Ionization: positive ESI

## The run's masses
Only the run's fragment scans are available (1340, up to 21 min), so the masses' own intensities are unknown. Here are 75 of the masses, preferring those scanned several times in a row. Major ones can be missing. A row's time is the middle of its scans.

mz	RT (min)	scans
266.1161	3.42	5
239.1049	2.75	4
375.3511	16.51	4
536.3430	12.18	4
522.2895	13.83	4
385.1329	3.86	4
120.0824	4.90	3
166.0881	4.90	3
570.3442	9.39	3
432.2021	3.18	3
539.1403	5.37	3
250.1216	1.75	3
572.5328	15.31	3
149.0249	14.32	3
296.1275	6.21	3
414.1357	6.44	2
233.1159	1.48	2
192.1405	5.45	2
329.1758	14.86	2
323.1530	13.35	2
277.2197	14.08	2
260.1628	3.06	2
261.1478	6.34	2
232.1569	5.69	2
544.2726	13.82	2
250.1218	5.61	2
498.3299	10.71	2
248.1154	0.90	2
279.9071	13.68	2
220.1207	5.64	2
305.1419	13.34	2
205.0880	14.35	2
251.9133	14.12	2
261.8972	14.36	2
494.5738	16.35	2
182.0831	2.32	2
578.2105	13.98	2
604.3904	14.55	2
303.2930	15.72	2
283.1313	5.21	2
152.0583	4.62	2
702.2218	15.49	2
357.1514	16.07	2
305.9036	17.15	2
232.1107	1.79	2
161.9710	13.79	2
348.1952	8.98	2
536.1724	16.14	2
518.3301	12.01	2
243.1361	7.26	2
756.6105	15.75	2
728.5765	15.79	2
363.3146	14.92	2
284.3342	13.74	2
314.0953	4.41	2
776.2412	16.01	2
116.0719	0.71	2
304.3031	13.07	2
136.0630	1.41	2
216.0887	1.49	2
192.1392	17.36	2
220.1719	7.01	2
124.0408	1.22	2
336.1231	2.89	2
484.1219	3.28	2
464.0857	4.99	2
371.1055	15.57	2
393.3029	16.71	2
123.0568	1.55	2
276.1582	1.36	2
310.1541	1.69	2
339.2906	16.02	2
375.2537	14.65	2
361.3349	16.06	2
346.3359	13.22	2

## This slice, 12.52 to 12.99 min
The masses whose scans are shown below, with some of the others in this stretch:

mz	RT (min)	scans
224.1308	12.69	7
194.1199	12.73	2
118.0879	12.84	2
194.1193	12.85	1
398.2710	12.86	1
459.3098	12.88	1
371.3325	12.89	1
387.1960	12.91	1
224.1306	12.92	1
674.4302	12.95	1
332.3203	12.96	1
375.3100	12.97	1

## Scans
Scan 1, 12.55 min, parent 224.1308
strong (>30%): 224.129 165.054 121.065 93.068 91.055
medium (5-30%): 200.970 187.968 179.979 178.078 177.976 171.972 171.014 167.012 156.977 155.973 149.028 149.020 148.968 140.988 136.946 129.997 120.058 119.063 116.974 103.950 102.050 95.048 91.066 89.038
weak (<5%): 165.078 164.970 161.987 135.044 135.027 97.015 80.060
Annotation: Composition C12H18NO3+; not identified further. Estimated probability 0.94.
Assigned peaks: 89.038: C7H5+ (C5H13NO3 lost) | 91.055: C7H7+ (C5H11NO3 lost) | 93.068: C7H9+ (C5H9NO3 lost) | 95.048: C6H7O+ (C6H11NO2 lost) | 121.065: C8H9O+ (C4H9NO2 lost) | 135.044: C8H7O2+ (C4H11NO lost) | 165.054: C9H9O3+ (C3H9N lost) | 224.129: C12H18NO3+ precursor

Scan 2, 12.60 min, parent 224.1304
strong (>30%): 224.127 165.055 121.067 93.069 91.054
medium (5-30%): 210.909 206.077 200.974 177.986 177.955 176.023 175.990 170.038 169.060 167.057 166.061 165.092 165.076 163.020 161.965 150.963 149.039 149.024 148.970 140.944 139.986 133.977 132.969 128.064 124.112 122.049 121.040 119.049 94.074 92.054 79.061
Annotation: Composition C12H18NO3+; not identified further. Estimated probability 0.96.
Assigned peaks: 91.054: C7H7+ (C5H11NO3 lost) | 93.069: C7H9+ (C5H9NO3 lost) | 119.049: C8H7O+ (C4H11NO2 lost) | 124.112: C8H14N+ (C4H4O3 lost) | 165.055: C9H9O3+ (C3H9N lost) | 165.092: C10H13O2+ (C2H5NO lost) | 224.127: C12H18NO3+ precursor

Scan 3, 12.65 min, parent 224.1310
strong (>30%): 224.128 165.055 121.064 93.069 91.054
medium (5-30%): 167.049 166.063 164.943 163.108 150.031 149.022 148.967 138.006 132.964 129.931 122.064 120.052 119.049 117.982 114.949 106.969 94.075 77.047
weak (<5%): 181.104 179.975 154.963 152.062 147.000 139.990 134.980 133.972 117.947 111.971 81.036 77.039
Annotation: Composition C12H18NO3+; not identified further. Estimated probability 0.90.
Assigned peaks: 77.039: C6H5+ (C6H13NO3 lost) | 91.054: C7H7+ (C5H11NO3 lost) | 93.069: C7H9+ (C5H9NO3 lost) | 119.049: C8H7O+ (C4H11NO2 lost) | 121.064: C8H9O+ (C4H9NO2 lost) | 165.055: C9H9O3+ (C3H9N lost) | 224.128: C12H18NO3+ precursor

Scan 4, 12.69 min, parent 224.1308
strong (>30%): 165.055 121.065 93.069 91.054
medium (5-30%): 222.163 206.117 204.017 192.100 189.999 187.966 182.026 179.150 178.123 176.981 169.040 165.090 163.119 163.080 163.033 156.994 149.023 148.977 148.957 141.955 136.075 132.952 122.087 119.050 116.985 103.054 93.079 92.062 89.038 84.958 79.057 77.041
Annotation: Composition C12H18NO3+; not identified further. Estimated probability 0.99.
Assigned peaks: 89.038: C7H5+ (C5H13NO3 lost) | 91.054: C7H7+ (C5H11NO3 lost) | 93.069: C7H9+ (C5H9NO3 lost) | 103.054: C8H7+ (C4H11NO3 lost) | 119.050: C8H7O+ (C4H11NO2 lost) | 121.065: C8H9O+ (C4H9NO2 lost) | 136.075: C8H10NO+ (C4H8O2 lost) | 165.055: C9H9O3+ (C3H9N lost) | 165.090: C10H13O2+ (C2H5NO lost) | 178.123: C11H16NO+ (CH2O2 lost) | 192.100: C11H14NO2+ (CH4O lost) | 206.117: C12H16NO2+ (H2O lost)

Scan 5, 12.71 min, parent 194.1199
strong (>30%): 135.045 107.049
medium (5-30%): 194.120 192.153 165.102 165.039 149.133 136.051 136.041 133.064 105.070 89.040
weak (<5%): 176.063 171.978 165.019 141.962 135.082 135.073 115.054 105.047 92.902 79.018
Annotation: Composition C11H16NO2+; not identified further. Estimated probability 0.99.
Assigned peaks: 79.018: C5H3O+ (C6H13NO lost) | 89.040: C7H5+ (C4H11NO2 lost) | 105.070: C8H9+ (C3H7NO2 lost) | 107.049: C7H7O+ (C4H9NO lost) | 115.054: C9H7+ | 133.064: C9H9O+ (C2H7NO lost) | 135.045: C8H7O2+ (C3H9N lost) | 135.082: C9H11O+ (C2H5NO lost) | 194.120: C11H16NO2+ precursor

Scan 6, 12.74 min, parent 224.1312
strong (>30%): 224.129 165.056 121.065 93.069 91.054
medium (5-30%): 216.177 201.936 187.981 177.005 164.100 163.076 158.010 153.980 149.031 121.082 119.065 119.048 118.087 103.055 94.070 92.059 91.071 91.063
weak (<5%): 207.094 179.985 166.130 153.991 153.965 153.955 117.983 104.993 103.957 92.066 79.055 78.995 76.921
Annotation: Composition C12H18NO3+; not identified further. Estimated probability 1.00.
Assigned peaks: 79.055: C6H7+ (C6H11NO3 lost) | 91.054: C7H7+ (C5H11NO3 lost) | 93.069: C7H9+ (C5H9NO3 lost) | 103.055: C8H7+ (C4H11NO3 lost) | 118.087: C5H12NO2+ (C7H6O lost) | 119.048: C8H7O+ (C4H11NO2 lost) | 121.065: C8H9O+ (C4H9NO2 lost) | 163.076: C10H11O2+ (C2H7NO lost) | 165.056: C9H9O3+ (C3H9N lost) | 224.129: C12H18NO3+ precursor

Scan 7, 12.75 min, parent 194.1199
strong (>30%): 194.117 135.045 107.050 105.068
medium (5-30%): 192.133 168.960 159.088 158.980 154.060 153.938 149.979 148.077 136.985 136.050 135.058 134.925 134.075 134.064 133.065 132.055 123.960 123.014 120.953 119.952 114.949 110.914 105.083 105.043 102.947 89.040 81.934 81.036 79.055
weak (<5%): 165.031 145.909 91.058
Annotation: Composition C11H16NO2+; not identified further. Estimated probability 0.99.
Assigned peaks: 79.055: C6H7+ (C5H9NO2 lost) | 89.040: C7H5+ (C4H11NO2 lost) | 107.050: C7H7O+ (C4H9NO lost) | 133.065: C9H9O+ (C2H7NO lost) | 135.045: C8H7O2+ (C3H9N lost) | 148.077: C9H10NO+ (C2H6O lost) | 194.117: C11H16NO2+ precursor

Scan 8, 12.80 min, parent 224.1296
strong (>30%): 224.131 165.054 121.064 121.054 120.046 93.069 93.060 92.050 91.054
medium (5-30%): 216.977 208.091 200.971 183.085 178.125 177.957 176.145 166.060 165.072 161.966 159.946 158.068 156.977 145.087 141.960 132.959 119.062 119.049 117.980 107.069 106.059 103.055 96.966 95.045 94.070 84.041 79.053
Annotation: Composition C12H18NO3+; not identified further. Estimated probability 0.97.
Assigned peaks: 79.053: C6H7+ (C6H11NO3 lost) | 91.054: C7H7+ (C5H11NO3 lost) | 92.050: C6H6N+ (C6H12O3 lost) | 93.069: C7H9+ (C5H9NO3 lost) | 103.055: C8H7+ (C4H11NO3 lost) | 107.069: C4H11O3+ (C8H7N lost) | 119.049: C8H7O+ (C4H11NO2 lost) | 120.046: C7H6NO+ (C5H12O2 lost) | 121.064: C8H9O+ (C4H9NO2 lost) | 145.087: C7H13O3+ (C5H5N lost) | 165.054: C9H9O3+ (C3H9N lost) | 178.125: C11H16NO+ (CH2O2 lost) | 224.131: C12H18NO3+ precursor

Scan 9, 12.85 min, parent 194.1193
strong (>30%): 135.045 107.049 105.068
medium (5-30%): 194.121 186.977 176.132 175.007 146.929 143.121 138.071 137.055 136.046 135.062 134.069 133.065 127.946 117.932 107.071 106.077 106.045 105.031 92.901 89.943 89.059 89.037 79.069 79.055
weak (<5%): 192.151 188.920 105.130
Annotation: Composition C11H16NO2+; not identified further. Estimated probability 1.00.
Assigned peaks: 79.055: C6H7+ (C5H9NO2 lost) | 89.037: C7H5+ (C4H11NO2 lost) | 107.049: C7H7O+ (C4H9NO lost) | 133.065: C9H9O+ (C2H7NO lost) | 135.045: C8H7O2+ (C3H9N lost)

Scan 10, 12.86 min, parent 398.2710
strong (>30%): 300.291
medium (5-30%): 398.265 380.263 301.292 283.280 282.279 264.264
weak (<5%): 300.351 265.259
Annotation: A weak lead: SPBP 18:0;O3, C18H40NO6P, [M+H]+. Estimated probability 0.52.
Assigned peaks: 300.291: C18H38NO2+ (H3PO4 lost) | 398.265: C18H41NO6P+ precursor

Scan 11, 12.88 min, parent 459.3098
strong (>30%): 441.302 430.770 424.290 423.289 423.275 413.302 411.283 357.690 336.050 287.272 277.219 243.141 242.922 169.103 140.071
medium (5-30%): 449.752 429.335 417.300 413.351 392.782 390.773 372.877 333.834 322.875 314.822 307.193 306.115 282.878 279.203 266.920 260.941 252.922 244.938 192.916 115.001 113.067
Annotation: Losses from the precursor: 2 H2O to 423.289, CH2O2 to 413.302. Fragments with one fitting formula: 115.001 C4H3O4+.

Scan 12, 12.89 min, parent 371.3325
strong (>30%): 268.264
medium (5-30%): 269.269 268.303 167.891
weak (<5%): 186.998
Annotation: Tentative formulas, best first: C21H43N2O3+ 0.22.

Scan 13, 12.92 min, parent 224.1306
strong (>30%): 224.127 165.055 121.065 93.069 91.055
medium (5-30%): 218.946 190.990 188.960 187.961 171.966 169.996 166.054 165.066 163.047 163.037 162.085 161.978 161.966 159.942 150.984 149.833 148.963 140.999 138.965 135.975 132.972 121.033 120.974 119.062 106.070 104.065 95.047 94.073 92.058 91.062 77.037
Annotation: Composition C12H18NO3+; not identified further. Estimated probability 0.96.
Assigned peaks: 77.037: C6H5+ (C6H13NO3 lost) | 91.055: C7H7+ (C5H11NO3 lost) | 93.069: C7H9+ (C5H9NO3 lost) | 121.065: C8H9O+ (C4H9NO2 lost) | 165.055: C9H9O3+ (C3H9N lost) | 224.127: C12H18NO3+ precursor

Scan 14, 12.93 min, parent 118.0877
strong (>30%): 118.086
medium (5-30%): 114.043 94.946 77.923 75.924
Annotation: Tentative composition C5H12NO2+.

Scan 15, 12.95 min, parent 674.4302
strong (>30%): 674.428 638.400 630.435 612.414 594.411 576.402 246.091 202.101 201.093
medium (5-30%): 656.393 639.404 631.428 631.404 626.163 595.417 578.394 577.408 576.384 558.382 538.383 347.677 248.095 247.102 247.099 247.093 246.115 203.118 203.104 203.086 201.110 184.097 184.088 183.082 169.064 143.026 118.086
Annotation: Losses from the precursor: 2 H2O to 638.400, CO2 to 630.435. Fragments with one fitting formula: 118.086 C5H12NO2+.

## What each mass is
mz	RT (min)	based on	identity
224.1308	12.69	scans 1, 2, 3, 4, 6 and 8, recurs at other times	C12H18NO3+ (perhaps background, or a peak's tail)
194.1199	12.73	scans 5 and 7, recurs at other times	C11H16NO2+ (perhaps background, or a peak's tail)
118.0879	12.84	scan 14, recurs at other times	tentatively C5H12NO2+ (perhaps background, or a peak's tail)
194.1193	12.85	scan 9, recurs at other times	C11H16NO2+ (perhaps background, or a peak's tail)
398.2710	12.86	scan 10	tentatively SPBP 18:0;O3, C18H40NO6P [M+H]+
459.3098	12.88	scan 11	no label
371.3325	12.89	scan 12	no label
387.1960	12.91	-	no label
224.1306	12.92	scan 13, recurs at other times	C12H18NO3+ (perhaps background, or a peak's tail)
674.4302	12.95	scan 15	no label
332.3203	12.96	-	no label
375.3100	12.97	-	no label